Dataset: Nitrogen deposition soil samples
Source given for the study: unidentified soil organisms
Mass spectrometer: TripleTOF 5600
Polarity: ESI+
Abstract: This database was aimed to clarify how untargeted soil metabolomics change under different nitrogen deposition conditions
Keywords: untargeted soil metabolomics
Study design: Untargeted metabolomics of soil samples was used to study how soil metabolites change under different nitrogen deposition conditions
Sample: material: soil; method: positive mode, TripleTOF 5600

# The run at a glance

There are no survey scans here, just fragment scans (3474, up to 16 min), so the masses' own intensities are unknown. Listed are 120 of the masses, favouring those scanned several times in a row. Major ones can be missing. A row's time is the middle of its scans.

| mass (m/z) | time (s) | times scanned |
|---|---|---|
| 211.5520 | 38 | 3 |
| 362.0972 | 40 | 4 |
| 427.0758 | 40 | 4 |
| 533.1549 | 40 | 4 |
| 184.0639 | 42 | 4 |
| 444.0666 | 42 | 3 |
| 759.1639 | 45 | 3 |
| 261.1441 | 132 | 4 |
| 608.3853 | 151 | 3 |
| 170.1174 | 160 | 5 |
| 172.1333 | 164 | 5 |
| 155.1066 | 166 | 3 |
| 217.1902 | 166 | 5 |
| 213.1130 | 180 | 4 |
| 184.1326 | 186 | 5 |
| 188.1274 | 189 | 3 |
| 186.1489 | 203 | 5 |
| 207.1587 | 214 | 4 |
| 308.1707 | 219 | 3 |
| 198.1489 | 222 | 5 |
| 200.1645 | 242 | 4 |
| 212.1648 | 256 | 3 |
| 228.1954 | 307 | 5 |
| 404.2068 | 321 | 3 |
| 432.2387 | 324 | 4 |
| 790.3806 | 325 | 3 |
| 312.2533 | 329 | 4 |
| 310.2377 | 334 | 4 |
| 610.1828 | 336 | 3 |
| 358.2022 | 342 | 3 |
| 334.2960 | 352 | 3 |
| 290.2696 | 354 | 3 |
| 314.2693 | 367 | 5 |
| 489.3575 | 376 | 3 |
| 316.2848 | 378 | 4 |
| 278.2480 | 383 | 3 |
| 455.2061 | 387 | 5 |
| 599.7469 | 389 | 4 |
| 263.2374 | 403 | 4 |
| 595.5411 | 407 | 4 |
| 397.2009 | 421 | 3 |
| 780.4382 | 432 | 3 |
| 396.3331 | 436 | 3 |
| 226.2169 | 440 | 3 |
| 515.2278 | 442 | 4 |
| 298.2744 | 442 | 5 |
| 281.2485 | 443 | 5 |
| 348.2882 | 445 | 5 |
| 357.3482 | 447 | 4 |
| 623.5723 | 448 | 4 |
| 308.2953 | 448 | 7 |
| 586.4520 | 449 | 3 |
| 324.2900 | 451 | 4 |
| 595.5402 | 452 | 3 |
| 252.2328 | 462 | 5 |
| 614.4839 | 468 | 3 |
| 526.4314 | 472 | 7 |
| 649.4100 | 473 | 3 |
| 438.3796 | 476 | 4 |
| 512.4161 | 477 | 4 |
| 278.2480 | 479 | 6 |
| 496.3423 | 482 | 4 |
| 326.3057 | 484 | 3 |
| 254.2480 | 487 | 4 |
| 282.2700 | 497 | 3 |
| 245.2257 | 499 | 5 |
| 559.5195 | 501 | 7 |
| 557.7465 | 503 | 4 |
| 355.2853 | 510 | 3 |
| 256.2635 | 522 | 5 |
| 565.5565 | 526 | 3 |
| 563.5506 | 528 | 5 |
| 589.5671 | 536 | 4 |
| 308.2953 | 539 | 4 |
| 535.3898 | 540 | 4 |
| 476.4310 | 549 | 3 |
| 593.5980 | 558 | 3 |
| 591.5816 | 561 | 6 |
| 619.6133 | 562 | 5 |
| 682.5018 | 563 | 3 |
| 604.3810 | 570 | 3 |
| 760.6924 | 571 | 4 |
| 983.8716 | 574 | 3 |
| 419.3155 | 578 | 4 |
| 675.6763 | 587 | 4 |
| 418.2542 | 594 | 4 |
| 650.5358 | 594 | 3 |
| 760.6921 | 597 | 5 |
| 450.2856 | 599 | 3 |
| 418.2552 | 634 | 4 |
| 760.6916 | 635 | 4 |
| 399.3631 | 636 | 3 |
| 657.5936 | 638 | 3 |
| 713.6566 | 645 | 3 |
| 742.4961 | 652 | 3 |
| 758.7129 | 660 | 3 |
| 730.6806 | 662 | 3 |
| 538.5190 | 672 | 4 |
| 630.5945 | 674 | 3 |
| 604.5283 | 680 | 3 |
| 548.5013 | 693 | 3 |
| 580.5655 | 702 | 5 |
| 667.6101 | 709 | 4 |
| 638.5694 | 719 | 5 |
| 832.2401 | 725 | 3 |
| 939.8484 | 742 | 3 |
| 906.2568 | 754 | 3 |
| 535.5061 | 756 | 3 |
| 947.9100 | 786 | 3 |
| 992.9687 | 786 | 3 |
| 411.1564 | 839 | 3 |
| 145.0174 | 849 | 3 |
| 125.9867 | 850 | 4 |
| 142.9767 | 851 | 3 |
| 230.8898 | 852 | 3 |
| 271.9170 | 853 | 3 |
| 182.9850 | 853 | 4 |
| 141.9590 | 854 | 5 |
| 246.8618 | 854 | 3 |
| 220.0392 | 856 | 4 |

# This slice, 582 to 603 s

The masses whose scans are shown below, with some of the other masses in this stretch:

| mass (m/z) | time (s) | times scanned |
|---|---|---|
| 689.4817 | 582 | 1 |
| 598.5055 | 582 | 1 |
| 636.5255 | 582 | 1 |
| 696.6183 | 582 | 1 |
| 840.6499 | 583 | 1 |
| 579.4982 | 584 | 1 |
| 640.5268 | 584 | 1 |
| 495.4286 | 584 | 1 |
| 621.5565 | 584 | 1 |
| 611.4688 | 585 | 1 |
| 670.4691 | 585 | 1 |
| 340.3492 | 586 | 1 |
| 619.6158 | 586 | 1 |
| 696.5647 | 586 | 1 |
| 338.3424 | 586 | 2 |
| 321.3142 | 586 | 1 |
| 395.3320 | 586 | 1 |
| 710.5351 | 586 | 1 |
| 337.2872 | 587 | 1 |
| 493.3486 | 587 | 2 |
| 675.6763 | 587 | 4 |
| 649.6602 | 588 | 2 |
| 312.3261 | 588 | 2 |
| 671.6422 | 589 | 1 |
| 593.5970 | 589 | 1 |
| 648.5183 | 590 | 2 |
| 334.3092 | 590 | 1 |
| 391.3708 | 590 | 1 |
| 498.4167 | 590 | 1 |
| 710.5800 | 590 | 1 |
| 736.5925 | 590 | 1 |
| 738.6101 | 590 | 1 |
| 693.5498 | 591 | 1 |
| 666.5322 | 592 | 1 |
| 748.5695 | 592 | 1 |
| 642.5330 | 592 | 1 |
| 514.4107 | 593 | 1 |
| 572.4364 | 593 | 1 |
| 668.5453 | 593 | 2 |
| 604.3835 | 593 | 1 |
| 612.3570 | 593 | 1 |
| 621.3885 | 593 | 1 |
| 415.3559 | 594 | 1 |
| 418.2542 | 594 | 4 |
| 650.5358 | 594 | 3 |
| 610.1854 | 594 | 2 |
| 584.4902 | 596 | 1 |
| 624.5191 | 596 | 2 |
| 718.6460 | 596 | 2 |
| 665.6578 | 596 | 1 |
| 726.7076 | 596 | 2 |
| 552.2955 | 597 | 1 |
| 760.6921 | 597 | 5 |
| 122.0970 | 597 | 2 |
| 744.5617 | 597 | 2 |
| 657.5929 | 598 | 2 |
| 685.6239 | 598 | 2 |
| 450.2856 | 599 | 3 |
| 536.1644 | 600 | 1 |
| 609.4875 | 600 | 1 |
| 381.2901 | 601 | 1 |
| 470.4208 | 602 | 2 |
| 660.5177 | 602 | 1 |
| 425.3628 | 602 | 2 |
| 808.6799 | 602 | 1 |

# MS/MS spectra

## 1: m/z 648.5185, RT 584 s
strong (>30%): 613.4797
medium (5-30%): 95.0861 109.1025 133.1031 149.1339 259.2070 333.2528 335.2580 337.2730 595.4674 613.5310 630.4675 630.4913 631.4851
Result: Tentative composition C39H70NO6+.
Annotated peaks:
- 613.4797 = C39H65O5+ loss of H2O + NH3
- 595.4674 = C39H63O4+ loss of 2 H2O + NH3
- 337.2730 = C21H37O3+
- 335.2580 = C21H35O3+
- 259.2070 = C18H27O+
- 95.0861 = C7H11+

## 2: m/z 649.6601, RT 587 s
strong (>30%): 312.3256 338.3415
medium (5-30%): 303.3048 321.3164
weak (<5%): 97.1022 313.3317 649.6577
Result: Tentative composition C42H85N2O2+.
Annotated peaks:
- 649.6577 = C42H85N2O2+ (precursor)
- 338.3415 = C22H44NO+
- 321.3164 = C22H41O+
- 312.3256 = C20H42NO+
- 303.3048 = C22H39+

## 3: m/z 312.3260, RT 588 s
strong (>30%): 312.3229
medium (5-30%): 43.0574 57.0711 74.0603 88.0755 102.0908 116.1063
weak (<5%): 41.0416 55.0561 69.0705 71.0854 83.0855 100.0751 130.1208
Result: Formula candidates: C20H42NO+, score 0.79. The first would be C20H41NO as [M+H]+. Assuming C20H42NO+: peaks explained: 116.1063 C6H14NO+, 102.0908 C5H12NO+, 100.0751 C5H10NO+, 88.0755 C4H10NO+, 83.0855 C6H11+, 74.0603 C3H8NO+, 71.0854 C5H11+, 69.0705 C5H9+, 57.0711 C4H9+.

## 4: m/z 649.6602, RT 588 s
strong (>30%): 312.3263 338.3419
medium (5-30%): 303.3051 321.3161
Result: Tentative composition C42H85N2O2+.
Annotated peaks:
- 338.3419 = C22H44NO+
- 321.3161 = C22H41O+
- 312.3263 = C20H42NO+
- 303.3051 = C22H39+

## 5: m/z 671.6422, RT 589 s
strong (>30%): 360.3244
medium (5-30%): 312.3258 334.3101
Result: Tentative composition C42H84N2NaO2+.
Annotated peaks:
- 312.3258 = C20H42NO+
Ranked candidates for C42H84N2O2 [M+Na]+:
- 0.46 N-[1-(icosanoylamino)ethyl]icosanamide, CCCCCCCCCCCCCCCCCCCC(=O)NC(C)NC(=O)CCCCCCCCCCCCCCCCCCC
- 0.54 other

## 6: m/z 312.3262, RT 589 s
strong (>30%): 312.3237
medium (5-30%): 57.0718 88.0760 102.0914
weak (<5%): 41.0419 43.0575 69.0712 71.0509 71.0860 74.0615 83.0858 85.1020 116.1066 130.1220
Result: [M+H]+ of C20H41NO; a weak lead is Icosanamide, CCCCCCCCCCCCCCCCCCCC(N)=O or something close to it. Class: Fatty Acyls.
Annotated peaks:
- 312.3237 = C20H42NO+ (precursor)
- 130.1220 = C7H16NO+
- 116.1066 = C6H14NO+
- 102.0914 = C5H12NO+
- 88.0760 = C4H10NO+
- 85.1020 = C6H13+
- 83.0858 = C6H11+
- 71.0860 = C5H11+
Ranked candidates for C20H41NO [M+H]+:
- 0.35 Icosanamide, CCCCCCCCCCCCCCCCCCCC(N)=O
- 0.65 other

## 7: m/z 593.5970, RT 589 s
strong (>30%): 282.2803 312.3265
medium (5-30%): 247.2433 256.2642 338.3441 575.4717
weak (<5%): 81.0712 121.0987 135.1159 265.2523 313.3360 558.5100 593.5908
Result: Formula candidates: C38H77N2O2+, score 0.60. The first would be C38H76N2O2 as [M+H]+. Assuming C38H77N2O2+: assigned product ions: 338.3441 C22H44NO+, 312.3265 C20H42NO+, 282.2803 C18H36NO+, 256.2642 C16H34NO+, 247.2433 C18H31+.

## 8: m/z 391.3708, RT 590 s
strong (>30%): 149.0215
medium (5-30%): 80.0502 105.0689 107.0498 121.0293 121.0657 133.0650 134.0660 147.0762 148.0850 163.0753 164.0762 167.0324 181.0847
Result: By mass alone: 121.0657 C8H9O+, 107.0498 C7H7O+, 80.0502 C5H6N+.

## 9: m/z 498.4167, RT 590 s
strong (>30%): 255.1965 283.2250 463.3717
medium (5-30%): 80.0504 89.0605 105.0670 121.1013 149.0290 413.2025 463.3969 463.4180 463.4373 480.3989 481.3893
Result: Tentative composition C29H56NO5+.
Annotated peaks:
- 481.3893 = C29H53O5+ loss of NH3
- 283.2250 = C17H31O3+
- 255.1965 = C15H27O3+
- 121.1013 = C9H13+

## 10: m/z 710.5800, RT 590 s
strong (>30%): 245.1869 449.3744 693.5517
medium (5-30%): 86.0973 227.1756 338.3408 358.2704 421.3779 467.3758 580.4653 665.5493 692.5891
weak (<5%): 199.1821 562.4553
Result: Tentative composition C39H76N5O6+.
Annotated peaks:
- 693.5517 = C39H73N4O6+ loss of NH3
- 580.4653 = C33H62N3O5+
- 467.3758 = C28H51O5+
- 449.3744 = C27H49N2O3+
- 358.2704 = C18H36N3O4+
- 338.3408 = C22H44NO+
- 245.1869 = C12H25N2O3+
- 227.1756 = C12H23N2O2+
- 199.1821 = C11H23N2O+
- 86.0973 = C5H12N+

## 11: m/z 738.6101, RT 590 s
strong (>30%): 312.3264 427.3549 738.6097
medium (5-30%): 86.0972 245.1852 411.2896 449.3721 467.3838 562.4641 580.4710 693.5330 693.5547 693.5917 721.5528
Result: Neutral losses: C2H7N to 693.5547. By mass alone: 86.0972 C5H12N+.

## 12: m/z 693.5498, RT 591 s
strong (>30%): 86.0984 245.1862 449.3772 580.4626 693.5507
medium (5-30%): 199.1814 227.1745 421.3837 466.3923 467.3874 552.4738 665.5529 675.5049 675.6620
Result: Tentative composition C39H73N4O6+.
Annotated peaks:
- 693.5507 = C39H73N4O6+ (precursor)
- 665.5529 = C38H73N4O5+ loss of CO
- 580.4626 = C37H60N2O3+•
- 467.3874 = C27H51N2O4+
- 466.3923 = C28H52NO4+
- 449.3772 = C27H49N2O3+
- 245.1862 = C12H25N2O3+
- 227.1745 = C12H23N2O2+
- 199.1814 = C11H23N2O+

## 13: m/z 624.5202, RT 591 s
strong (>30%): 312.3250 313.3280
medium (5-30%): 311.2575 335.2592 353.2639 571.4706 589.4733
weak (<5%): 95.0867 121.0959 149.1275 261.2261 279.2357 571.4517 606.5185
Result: Ion formula C37H70NO6+; adduct and structure open.

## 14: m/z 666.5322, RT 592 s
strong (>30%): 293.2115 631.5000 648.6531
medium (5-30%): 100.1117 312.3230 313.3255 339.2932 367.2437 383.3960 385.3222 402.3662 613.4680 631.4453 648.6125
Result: Ion formula C39H72NO7+; adduct and structure open. This scan alone may not settle the call.

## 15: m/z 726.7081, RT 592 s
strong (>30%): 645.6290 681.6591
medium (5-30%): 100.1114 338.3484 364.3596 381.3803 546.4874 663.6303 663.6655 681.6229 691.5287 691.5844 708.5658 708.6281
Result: By mass alone: 100.1114 C6H14N+. Formula candidates: C49H92NO2+, score 0.41.

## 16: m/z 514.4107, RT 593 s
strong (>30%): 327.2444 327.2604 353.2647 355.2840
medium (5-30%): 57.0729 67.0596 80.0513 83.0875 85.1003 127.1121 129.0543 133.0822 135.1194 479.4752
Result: Tentative composition C29H56NO6+. Some main peaks are unassigned, so the spectrum may be mixed.

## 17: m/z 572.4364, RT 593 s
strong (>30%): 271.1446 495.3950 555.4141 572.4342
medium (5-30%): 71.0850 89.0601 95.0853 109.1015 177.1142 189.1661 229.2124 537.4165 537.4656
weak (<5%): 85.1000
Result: By mass alone: 109.1015 C8H13+, 95.0853 C7H11+, 89.0601 C4H9O2+, 71.0850 C5H11+.

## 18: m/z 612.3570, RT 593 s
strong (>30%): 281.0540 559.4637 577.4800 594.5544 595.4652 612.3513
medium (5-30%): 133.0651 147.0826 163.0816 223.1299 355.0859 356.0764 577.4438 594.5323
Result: No annotation.

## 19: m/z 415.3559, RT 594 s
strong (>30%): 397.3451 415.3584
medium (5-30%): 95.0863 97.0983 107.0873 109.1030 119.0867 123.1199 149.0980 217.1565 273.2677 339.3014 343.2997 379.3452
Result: Tentative composition C28H47O2+.

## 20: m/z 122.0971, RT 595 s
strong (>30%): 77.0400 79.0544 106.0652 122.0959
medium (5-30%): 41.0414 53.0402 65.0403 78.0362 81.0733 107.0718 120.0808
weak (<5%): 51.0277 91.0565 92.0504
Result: Neutral losses: C2H7N to 77.0400. By mass alone: 120.0808 C8H10N+, 106.0652 C7H8N+, 92.0504 C6H6N+, 79.0544 C6H7+. Often a marker: 120.0808 (phenylalanine immonium); isomers are possible.

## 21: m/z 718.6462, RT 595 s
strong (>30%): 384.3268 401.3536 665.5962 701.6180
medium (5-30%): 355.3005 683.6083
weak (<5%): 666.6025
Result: Ion C44H84N3O4+, likely [M+NH4]+ of C44H80N2O4; structure open.
Annotated peaks:
- 701.6180 = C44H81N2O4+ loss of NH3
- 683.6083 = C44H79N2O3+ loss of H2O + NH3
- 665.5962 = C44H77N2O2+ loss of 2 H2O + NH3
- 401.3536 = C26H45N2O+
- 384.3268 = C26H42NO+
- 355.3005 = C25H39O+

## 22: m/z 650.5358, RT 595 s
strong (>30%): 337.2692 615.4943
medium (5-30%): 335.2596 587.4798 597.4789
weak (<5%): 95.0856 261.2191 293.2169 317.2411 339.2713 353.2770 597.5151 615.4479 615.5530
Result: Tentative composition C39H72NO6+.
Annotated peaks:
- 615.4943 = C39H67O5+ loss of H2O + NH3
- 335.2596 = C21H35O3+
- 95.0856 = C7H11+

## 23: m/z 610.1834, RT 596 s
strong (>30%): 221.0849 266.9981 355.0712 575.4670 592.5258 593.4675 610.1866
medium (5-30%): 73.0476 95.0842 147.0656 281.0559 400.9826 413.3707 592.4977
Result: Not annotated.

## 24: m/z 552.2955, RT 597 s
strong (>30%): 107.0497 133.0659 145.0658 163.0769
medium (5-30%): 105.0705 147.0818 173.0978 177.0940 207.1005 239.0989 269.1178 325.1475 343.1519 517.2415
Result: Tentative composition C32H42NO7+.
Annotated peaks:
- 343.1519 = C20H23O5+
- 269.1178 = C17H17O3+
- 207.1005 = C12H15O3+
- 145.0658 = C10H9O+
- 133.0659 = C9H9O+
- 107.0497 = C7H7O+
- 105.0705 = C8H9+

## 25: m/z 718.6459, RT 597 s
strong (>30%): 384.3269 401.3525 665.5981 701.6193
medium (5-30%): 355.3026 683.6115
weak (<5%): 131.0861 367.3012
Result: Ion C44H84N3O4+, likely [M+NH4]+ of C44H80N2O4; structure open.
Annotated peaks:
- 701.6193 = C44H81N2O4+ loss of NH3
- 683.6115 = C44H79N2O3+ loss of H2O + NH3
- 665.5981 = C44H77N2O2+ loss of 2 H2O + NH3
- 401.3525 = C26H45N2O+
- 384.3269 = C26H42NO+

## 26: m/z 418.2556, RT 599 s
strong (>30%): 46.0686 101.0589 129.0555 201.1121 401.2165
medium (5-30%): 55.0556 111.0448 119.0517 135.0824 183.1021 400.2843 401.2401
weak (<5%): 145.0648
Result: By mass alone: 111.0448 C6H7O2+. Formula candidates: C19H36N3O7+, score 0.09.

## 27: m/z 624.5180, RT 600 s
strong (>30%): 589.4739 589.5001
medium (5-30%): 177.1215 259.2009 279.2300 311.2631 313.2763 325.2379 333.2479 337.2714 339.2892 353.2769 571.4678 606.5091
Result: Tentative composition C37H70NO6+.

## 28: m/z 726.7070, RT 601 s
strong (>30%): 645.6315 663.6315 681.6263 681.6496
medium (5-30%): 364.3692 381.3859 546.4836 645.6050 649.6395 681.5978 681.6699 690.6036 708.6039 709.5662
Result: Neutral losses: C2H7N to 681.6496. Formula candidates: C49H92NO2+, score 0.25.

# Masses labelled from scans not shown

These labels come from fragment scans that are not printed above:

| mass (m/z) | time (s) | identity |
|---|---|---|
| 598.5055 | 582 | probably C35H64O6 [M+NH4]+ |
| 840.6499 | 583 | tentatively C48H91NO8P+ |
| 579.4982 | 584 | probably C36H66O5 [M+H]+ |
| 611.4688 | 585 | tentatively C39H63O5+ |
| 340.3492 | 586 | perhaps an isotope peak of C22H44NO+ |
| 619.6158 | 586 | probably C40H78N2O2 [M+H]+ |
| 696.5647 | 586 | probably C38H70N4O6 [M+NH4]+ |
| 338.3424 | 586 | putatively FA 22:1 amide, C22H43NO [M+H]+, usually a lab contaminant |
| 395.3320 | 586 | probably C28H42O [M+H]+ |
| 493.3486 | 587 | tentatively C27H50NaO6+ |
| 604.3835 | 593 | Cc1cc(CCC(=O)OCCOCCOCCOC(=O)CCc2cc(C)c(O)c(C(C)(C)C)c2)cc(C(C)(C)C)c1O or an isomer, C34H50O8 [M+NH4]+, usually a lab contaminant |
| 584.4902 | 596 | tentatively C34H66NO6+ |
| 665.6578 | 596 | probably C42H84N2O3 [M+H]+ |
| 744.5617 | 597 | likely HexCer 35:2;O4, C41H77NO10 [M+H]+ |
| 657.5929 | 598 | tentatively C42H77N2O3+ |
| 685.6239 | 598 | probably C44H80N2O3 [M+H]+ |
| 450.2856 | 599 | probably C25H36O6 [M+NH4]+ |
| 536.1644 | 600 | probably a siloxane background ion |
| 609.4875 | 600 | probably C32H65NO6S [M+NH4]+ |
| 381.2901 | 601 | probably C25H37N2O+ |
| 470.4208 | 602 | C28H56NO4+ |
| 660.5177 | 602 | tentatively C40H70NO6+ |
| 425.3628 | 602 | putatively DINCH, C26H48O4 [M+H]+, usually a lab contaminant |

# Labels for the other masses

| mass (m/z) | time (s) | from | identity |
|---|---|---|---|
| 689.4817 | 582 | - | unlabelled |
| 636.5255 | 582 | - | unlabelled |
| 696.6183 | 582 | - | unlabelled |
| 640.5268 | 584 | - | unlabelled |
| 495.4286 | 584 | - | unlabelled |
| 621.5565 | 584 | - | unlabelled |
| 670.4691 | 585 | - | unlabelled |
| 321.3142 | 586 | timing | probably [M+H-NH3]+ of the molecule that gives 338.3424 (putatively FA 22:1 amide), usually a lab contaminant |
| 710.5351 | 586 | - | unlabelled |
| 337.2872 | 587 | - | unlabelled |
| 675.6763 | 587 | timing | probably [2M+H]+ of the molecule that gives 338.3424 (putatively FA 22:1 amide), usually a lab contaminant |
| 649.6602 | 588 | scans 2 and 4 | tentatively C42H85N2O2+ |
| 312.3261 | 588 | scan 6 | tentatively Icosanamide or an isomer, C20H41NO [M+H]+ |
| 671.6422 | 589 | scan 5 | tentatively C42H84N2NaO2+ |
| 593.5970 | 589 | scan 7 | unlabelled |
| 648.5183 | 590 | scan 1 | tentatively C39H70NO6+ |
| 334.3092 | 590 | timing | probably [M+Na]+ of the molecule that gives 312.3261 (tentatively Icosanamide or an isomer) |
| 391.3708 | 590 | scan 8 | unlabelled |
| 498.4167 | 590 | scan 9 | tentatively C29H56NO5+ |
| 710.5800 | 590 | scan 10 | tentatively C39H76N5O6+ |
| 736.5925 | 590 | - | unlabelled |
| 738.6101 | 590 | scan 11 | unlabelled |
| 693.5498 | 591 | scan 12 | tentatively C39H73N4O6+ |
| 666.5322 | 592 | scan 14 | probably C39H72NO7+ |
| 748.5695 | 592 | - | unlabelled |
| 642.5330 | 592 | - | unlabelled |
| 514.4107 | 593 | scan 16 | tentatively C29H56NO6+ (the spectrum may be mixed) |
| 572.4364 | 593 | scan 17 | unlabelled |
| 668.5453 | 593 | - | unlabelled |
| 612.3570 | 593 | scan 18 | unlabelled |
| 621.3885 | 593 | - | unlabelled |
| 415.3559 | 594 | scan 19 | tentatively C28H47O2+ |
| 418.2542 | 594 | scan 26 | unlabelled |
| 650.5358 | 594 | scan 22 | tentatively C39H72NO6+ |
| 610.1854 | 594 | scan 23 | unlabelled |
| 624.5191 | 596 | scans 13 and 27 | probably C37H70NO6+ |
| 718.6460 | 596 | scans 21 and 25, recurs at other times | probably C44H80N2O4 [M+NH4]+ (perhaps background, or a peak's tail) |
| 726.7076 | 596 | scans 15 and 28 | unlabelled |
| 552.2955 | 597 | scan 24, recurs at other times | tentatively C32H42NO7+ (perhaps background, or a peak's tail) |
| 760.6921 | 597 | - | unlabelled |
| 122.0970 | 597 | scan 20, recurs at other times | unlabelled (perhaps background, or a peak's tail) |
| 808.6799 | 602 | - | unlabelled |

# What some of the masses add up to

- At 586 s, 3 masses probably come from one molecule, putatively FA 22:1 amide (C22H43NO), usually a lab contaminant: 338.3424 [M+H]+, 675.6763 [2M+H]+ and 321.3142 [M+H-NH3]+.
- At 588 s, 2 masses probably come from one molecule, tentatively Icosanamide or an isomer (C20H41NO): 312.3261 [M+H]+ and 334.3092 [M+Na]+.